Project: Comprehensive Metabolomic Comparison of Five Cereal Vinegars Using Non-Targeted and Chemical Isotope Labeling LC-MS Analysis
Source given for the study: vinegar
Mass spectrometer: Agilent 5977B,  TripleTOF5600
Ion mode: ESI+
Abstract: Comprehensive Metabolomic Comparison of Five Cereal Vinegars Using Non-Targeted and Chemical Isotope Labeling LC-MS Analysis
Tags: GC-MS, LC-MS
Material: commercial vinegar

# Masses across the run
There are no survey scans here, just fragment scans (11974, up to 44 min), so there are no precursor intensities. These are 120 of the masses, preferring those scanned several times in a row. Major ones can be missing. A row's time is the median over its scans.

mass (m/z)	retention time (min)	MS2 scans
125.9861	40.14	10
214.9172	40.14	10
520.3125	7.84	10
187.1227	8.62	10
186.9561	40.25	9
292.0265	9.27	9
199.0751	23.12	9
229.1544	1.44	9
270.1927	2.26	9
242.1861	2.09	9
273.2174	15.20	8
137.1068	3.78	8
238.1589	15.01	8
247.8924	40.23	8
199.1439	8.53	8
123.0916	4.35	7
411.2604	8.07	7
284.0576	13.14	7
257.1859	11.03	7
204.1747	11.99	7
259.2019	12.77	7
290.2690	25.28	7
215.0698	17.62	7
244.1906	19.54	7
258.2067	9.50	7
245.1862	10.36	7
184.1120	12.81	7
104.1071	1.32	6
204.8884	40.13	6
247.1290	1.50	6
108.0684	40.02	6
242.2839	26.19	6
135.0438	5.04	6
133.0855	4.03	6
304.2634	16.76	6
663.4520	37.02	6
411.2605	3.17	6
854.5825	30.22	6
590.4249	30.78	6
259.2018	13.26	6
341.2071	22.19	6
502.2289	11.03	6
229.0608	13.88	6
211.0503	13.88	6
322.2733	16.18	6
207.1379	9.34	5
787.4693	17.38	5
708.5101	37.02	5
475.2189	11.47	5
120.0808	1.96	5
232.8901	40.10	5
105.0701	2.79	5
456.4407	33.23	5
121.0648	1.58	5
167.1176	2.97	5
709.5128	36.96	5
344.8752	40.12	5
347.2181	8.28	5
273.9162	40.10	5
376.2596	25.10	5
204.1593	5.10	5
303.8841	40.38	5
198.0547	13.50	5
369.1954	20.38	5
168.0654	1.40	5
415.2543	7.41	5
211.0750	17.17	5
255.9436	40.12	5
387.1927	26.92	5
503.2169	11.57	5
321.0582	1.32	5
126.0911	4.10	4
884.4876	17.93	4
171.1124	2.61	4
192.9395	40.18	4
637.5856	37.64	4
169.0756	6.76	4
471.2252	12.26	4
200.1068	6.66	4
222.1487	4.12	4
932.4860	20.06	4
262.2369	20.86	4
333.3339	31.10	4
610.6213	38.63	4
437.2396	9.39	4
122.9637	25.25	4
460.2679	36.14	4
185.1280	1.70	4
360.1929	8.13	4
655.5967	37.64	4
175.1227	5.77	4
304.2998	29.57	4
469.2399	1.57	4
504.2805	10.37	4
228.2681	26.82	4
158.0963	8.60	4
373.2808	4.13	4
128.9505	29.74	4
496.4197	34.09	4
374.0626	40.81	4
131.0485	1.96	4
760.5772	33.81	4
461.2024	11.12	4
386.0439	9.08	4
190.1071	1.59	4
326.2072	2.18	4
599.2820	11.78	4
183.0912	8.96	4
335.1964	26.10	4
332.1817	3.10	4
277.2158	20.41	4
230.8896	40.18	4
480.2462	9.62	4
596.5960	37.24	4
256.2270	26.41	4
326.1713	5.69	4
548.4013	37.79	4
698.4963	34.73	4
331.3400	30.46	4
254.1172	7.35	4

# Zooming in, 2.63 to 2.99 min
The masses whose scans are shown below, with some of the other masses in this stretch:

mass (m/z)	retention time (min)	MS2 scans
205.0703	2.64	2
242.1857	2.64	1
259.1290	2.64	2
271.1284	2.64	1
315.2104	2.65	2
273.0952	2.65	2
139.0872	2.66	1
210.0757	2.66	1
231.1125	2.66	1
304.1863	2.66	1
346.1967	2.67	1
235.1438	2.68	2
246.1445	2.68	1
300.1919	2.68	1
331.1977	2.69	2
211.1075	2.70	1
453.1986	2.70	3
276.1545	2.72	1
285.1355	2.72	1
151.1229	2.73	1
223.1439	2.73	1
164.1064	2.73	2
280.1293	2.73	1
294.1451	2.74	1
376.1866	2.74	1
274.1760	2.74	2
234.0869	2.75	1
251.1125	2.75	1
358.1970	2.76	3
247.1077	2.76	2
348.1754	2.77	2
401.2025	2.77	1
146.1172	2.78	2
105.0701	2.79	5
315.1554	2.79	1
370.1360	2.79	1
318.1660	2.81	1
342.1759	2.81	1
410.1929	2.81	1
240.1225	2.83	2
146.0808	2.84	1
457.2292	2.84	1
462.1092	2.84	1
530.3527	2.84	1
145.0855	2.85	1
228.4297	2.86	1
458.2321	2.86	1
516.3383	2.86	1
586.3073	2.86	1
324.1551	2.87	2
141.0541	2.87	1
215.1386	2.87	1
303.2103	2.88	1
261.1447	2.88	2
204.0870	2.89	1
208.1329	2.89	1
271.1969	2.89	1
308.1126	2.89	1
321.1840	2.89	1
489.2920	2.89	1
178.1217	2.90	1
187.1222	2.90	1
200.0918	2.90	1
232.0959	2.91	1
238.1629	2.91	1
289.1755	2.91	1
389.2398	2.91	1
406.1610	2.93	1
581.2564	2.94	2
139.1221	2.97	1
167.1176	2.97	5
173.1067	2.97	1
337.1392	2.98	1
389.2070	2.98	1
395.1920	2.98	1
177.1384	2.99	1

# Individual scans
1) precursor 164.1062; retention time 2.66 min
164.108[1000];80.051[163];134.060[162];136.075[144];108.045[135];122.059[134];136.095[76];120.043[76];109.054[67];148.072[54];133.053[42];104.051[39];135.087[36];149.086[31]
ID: Likely formula C10H13NO ([M+H]+, ion C10H14NO+).
Peak assignments: 80.051: C5H6N+ (C5H8O lost); 104.051: C7H6N+ (C3H8O lost); 108.045: C6H6NO+ (C4H8 lost); 122.059: C7H8NO+ (C3H6 lost); 134.060: C8H8NO+ (C2H6 lost); 136.075: C8H10NO+ (C2H4 lost); 164.108: C10H14NO+ (precursor)

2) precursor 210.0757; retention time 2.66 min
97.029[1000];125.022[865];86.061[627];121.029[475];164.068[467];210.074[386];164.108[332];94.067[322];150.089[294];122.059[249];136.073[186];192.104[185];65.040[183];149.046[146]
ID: The ion is C10H12NO4+.

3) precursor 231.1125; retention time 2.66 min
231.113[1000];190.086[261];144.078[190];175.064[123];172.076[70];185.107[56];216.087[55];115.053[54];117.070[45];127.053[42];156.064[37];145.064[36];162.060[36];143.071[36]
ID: The ion is C13H15N2O2+.
Peak assignments: 117.070: C9H9+; 145.064: C10H9O+ (C3H6N2O lost); 172.076: C11H10NO+ (C2H5NO lost); 175.064: C10H9NO2+•; 185.107: C12H13N2+ (CH2O2 lost); 190.086: C11H12NO2+ (C2H3N lost); 231.113: C13H15N2O2+ (precursor)

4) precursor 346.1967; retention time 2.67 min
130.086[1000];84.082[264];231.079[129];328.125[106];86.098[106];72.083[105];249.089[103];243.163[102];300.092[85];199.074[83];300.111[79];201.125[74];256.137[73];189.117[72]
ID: Tentative composition C15H28N3O6+.
Peak assignments: 84.082: C5H10N+; 86.098: C5H12N+; 130.086: C6H12NO2+; 199.074: C13H11O2+; 201.125: C9H17N2O3+

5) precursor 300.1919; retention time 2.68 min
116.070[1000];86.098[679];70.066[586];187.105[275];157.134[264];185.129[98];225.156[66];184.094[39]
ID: Likely formula C14H25N3O4 ([M+H]+, ion C14H26N3O4+). Class: Carboxylic acids and derivatives.
Structure candidates for C14H25N3O4 [M+H]+, most likely first: 0.11 Ala-Ile-Pro, CCC(C)C(NC(=O)C(C)N)C(=O)N1CCCC1C(=O)O; 0.09 Ala-Leu-Pro, CC(C)CC(NC(=O)C(C)N)C(=O)N1CCCC1C(=O)O; 0.80 other
Peak assignments: 86.098: C5H12N+; 116.070: C5H10NO2+; 157.134: C8H17N2O+; 185.129: C9H17N2O2+

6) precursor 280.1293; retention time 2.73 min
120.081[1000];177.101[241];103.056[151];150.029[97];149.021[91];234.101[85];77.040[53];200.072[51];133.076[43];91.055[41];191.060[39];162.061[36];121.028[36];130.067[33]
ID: Likely formula C13H17N3O4 ([M+H]+, ion C13H18N3O4+).
Structure candidates for C13H17N3O4 [M+H]+, most likely first: 0.26 Gly-Phe-Gly, NCC(=O)NC(Cc1ccccc1)C(=O)NCC(=O)O; 0.74 other
Peak assignments: 91.055: C7H7+; 120.081: C8H10N+; 133.076: C8H9N2+; 150.029: C6H4N3O2+; 200.072: C12H10NO2+

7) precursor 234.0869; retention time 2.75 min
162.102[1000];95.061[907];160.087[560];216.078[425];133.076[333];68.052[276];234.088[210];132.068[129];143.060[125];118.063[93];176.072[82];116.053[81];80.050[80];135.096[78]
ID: Likely formula C11H11N3O3 ([M+H]+, ion C11H12N3O3+).
Peak assignments: 80.050: C5H6N+; 95.061: C5H7N2+; 132.068: C8H8N2+•; 133.076: C8H9N2+; 143.060: C9H7N2+ (C2H5NO3 lost); 160.087: C9H10N3+ (C2H2O3 lost); 162.102: C9H12N3+ (C2O3 lost); 176.072: C10H10NO2+ (CH2N2O lost); 216.078: C11H10N3O2+ (H2O lost); 234.088: C11H12N3O3+ (precursor)

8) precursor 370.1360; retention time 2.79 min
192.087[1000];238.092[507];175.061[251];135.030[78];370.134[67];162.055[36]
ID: Not annotated.

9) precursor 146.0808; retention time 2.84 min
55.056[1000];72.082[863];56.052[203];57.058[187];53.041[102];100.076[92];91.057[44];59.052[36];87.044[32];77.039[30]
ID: Likely formula C6H11NO3 ([M+H]+, ion C6H12NO3+). Some main peaks are unassigned, so the spectrum may be mixed.

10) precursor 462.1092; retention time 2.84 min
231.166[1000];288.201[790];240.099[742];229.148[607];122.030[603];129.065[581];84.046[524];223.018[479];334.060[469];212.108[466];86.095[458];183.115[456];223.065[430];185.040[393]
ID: No annotation.

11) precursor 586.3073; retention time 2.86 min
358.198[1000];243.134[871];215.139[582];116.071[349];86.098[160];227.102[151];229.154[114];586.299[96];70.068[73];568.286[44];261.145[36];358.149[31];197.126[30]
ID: Likely formula C26H43N5O10 ([M+H]+, ion C26H44N5O10+).
Peak assignments: 116.071: C5H10NO2+; 215.139: C10H19N2O3+; 227.102: C10H15N2O4+; 229.154: C11H21N2O3+; 243.134: C11H19N2O4+; 358.198: C16H28N3O6+

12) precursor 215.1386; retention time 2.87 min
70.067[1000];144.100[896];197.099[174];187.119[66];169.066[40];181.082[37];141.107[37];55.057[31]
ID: Likely formula C10H18N2O3 ([M+H]+, ion C10H19N2O3+). Some main peaks are unassigned, so the spectrum may be mixed.

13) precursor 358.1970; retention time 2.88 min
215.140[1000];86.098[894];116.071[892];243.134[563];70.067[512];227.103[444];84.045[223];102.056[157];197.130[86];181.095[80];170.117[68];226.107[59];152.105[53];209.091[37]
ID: [M+H]+ of C16H27N3O6; a weak lead is Glu-Ile-Pro, CCC(C)C(NC(=O)C(N)CCC(=O)O)C(=O)N1CCCC1C(=O)O or something close to it. Class: Carboxylic acids and derivatives.
Structure candidates for C16H27N3O6 [M+H]+, most likely first: 0.23 Glu-Ile-Pro, CCC(C)C(NC(=O)C(N)CCC(=O)O)C(=O)N1CCCC1C(=O)O; 0.11 Glu-Leu-Pro, CC(C)CC(NC(=O)C(N)CCC(=O)O)C(=O)N1CCCC1C(=O)O; 0.66 other
Peak assignments: 84.045: C4H6NO+; 116.071: C5H10NO2+; 170.117: C9H16NO2+; 197.130: C10H17N2O2+; 215.140: C10H19N2O3+; 226.107: C11H16NO4+; 227.103: C10H15N2O4+; 243.134: C11H19N2O4+

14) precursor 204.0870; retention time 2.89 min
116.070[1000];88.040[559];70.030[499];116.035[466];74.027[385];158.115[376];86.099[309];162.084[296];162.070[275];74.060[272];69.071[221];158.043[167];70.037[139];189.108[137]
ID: The ion is C8H14NO5+. Class: Carboxylic acids and derivatives.
Structure candidates for C8H13NO5 [M+H]+, most likely first: 0.12 2-(butanoylamino)butanedioic acid, CCCC(=O)NC(CC(=O)O)C(=O)O; 0.04 2-acetamido-4-ethoxy-4-oxobutanoic acid, CCOC(=O)CC(NC(C)=O)C(=O)O (in silico); 0.84 other
Peak assignments: 70.030: C3H4NO+; 74.060: C3H8NO+; 88.040: C3H6NO2+; 116.035: C4H6NO3+ (C4H8O2 lost); 116.070: C5H10NO2+ (C3H4O3 lost)

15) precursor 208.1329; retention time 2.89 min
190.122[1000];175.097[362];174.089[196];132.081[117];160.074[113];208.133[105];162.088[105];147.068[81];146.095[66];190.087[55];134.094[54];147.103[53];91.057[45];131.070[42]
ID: Tentative composition C12H18NO2+. The call may need more than this one scan.
Peak assignments: 132.081: C9H10N+ (C3H8O2 lost); 190.122: C12H16NO+ (H2O lost); 208.133: C12H18NO2+ (precursor)

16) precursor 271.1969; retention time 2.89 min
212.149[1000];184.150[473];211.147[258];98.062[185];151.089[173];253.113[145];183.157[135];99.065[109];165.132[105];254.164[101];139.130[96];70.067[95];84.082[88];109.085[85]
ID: Tentative composition C12H24N5O2+. What was isolated is the M+1 isotope of that ion.

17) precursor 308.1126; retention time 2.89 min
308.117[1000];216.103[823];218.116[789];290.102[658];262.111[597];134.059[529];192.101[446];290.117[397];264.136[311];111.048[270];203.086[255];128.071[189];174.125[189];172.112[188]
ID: Mass differences fit H2O to 290.102. Ranked ion formulas (unconfirmed): C15H18NO6+, score 0.94. If right, neutral C15H17NO6, [M+H]+. If C15H18NO6+: assigned product ions: 290.102 C15H16NO5+, 216.103 C13H14NO2+, 192.101 C11H14NO2+, 172.112 C12H14N+, 128.071 C6H10NO2+.

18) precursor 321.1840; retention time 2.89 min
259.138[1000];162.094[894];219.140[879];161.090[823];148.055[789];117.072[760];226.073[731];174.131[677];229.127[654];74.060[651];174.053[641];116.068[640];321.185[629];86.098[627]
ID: Tentative composition C13H26N3O6+. What was isolated is the M+1 isotope of that ion.

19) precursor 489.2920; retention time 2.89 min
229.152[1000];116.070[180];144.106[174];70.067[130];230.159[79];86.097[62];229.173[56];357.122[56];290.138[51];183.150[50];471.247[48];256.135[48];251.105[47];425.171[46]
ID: Small ions: 116.070 C5H10NO2+, 86.097 C5H12N+.

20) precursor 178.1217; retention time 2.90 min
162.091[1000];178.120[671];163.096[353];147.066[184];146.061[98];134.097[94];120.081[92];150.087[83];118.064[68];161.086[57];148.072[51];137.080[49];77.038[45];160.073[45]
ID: Small ions: 134.097 C9H12N+, 120.081 C8H10N+.

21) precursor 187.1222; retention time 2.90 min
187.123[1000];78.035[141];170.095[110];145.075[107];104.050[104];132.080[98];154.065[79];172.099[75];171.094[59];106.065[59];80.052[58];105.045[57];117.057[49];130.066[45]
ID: Tentative composition C12H15N2+.
Peak assignments: 78.035: C5H4N+; 104.050: C7H6N+ (C5H9N lost); 105.045: C6H5N2+ (C6H10 lost); 106.065: C7H8N+ (C5H7N lost); 117.057: C8H7N+•; 130.066: C9H8N+ (C3H7N lost); 132.080: C9H10N+ (C3H5N lost); 145.075: C9H9N2+ (C3H6 lost); 172.099: C11H12N2+•; 187.123: C12H15N2+ (precursor)

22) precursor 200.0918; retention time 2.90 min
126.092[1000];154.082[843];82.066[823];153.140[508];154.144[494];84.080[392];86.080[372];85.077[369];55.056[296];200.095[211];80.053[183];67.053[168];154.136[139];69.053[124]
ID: Tentative composition C9H14NO4+.

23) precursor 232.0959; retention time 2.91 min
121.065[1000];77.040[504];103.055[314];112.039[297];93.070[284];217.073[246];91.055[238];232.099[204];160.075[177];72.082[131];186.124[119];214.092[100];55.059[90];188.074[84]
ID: Small ions: 112.039 C5H6NO2+, 103.055 C8H7+, 93.070 C7H9+, 91.055 C7H7+. Commonly read as 91.055 (benzyl or tropylium), though other structures fit.

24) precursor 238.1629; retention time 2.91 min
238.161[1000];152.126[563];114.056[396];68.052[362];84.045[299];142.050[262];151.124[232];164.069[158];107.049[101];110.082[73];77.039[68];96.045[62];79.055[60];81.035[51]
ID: Tentative composition C13H21N2O2+. What was isolated is the M+1 isotope of that ion.

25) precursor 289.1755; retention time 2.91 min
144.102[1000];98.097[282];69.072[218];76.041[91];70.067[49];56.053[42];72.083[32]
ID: Ranked ion formulas (unconfirmed): C13H25N2O5+, score 0.71. If right, neutral C13H24N2O5, [M+H]+. If C13H25N2O5+: fragments: 144.102 C7H14NO2+, 98.097 C6H12N+.

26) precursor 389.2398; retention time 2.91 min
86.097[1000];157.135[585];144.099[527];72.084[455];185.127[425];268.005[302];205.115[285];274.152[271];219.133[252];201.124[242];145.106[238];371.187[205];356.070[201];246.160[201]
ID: Small ions: 157.135 C8H17N2O+, 86.097 C5H12N+. Commonly read as 86.097 (leucine or isoleucine immonium), though other structures fit.

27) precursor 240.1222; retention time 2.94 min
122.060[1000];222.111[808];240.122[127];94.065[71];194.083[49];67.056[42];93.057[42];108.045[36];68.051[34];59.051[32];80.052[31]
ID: Likely formula C12H17NO4 ([M+H]+, ion C12H18NO4+).
Peak assignments: 94.065: C6H8N+; 122.060: C7H8NO+; 222.111: C12H16NO3+ (H2O lost); 240.122: C12H18NO4+ (precursor)

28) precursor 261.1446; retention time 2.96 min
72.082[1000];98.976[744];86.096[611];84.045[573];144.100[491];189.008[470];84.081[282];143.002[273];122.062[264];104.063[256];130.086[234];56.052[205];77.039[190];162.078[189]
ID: Small ions: 86.096 C5H12N+, 84.081 C5H10N+, 84.045 C4H6NO+, 77.039 C6H5+, 72.082 C4H10N+. Commonly read as 86.096 (leucine or isoleucine immonium), 84.081 (lysine or pipecolate immonium), 84.045 (glutamate or glutamine fragment), though other structures fit.

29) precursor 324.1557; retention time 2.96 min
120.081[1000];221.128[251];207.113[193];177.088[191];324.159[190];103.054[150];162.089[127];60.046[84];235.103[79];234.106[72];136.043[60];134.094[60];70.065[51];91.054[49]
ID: Likely formula C15H21N3O5 ([M+H]+, ion C15H22N3O5+).
Peak assignments: 70.065: C4H8N+; 91.054: C7H7+; 103.054: C8H7+; 120.081: C8H10N+; 134.094: C4H12N3O2+; 177.088: C6H13N2O4+; 207.113: C11H15N2O2+; 221.128: C12H17N2O2+; 324.159: C15H22N3O5+ (precursor)

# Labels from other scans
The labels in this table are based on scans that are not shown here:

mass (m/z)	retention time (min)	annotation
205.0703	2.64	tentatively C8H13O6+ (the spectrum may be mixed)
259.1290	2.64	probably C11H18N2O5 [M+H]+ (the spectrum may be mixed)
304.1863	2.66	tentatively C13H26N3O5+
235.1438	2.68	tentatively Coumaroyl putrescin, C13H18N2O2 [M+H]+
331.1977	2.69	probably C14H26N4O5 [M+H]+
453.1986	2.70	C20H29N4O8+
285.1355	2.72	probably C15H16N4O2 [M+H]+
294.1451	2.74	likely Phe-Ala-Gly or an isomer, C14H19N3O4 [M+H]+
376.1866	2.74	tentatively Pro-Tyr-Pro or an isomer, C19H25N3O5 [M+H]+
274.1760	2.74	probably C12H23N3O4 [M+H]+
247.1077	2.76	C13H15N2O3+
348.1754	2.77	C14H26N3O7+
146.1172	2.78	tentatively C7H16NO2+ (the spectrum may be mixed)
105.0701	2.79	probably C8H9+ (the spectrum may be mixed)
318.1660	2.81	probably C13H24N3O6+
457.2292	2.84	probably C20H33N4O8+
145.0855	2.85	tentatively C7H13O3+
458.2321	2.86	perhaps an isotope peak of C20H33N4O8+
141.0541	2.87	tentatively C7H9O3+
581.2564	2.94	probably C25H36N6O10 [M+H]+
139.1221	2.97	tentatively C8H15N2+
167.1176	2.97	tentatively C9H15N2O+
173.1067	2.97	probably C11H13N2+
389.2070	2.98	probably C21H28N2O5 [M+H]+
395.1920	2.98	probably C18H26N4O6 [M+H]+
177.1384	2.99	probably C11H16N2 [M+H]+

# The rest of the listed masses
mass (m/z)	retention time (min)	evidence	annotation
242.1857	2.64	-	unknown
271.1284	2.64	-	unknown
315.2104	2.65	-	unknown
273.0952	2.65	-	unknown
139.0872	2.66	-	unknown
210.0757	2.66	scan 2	probably C10H12NO4+
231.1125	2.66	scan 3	C13H15N2O2+
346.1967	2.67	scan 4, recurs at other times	tentatively C15H28N3O6+ (perhaps background, or a peak's tail)
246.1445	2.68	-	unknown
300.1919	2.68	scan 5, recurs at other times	probably C14H25N3O4 [M+H]+ (perhaps background, or a peak's tail)
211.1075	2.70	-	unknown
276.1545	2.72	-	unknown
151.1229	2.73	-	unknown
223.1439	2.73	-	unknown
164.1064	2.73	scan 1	probably C10H13NO [M+H]+
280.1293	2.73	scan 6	probably C13H17N3O4 [M+H]+
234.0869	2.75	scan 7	probably C11H11N3O3 [M+H]+
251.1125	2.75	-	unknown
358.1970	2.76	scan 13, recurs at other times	tentatively Glu-Ile-Pro or an isomer, C16H27N3O6 [M+H]+ (perhaps background, or a peak's tail)
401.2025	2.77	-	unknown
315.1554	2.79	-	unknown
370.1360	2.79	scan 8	unknown
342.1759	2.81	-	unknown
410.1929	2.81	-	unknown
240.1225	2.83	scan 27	probably C12H17NO4 [M+H]+
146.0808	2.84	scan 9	probably C6H11NO3 [M+H]+ (the spectrum may be mixed)
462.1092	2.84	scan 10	unknown
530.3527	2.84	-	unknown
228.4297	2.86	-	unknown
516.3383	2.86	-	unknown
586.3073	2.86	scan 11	probably C26H43N5O10 [M+H]+
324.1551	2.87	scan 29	probably C15H21N3O5 [M+H]+
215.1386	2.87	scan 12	probably C10H18N2O3 [M+H]+ (the spectrum may be mixed)
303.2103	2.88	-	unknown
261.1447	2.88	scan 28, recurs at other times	unknown (perhaps background, or a peak's tail)
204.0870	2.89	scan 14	C8H14NO5+
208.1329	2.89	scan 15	tentatively C12H18NO2+
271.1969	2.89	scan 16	perhaps an isotope peak of C12H24N5O2+
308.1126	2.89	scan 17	unknown
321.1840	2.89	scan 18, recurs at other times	perhaps an isotope peak of C13H26N3O6+ (perhaps background, or a peak's tail)
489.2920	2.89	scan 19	unknown
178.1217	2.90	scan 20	unknown
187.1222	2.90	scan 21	tentatively C12H15N2+
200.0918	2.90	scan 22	tentatively C9H14NO4+
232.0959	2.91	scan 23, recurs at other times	unknown (perhaps background, or a peak's tail)
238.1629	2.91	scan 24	perhaps an isotope peak of C13H21N2O2+
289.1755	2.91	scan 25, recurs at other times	unknown (perhaps background, or a peak's tail)
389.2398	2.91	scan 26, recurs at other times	unknown (perhaps background, or a peak's tail)
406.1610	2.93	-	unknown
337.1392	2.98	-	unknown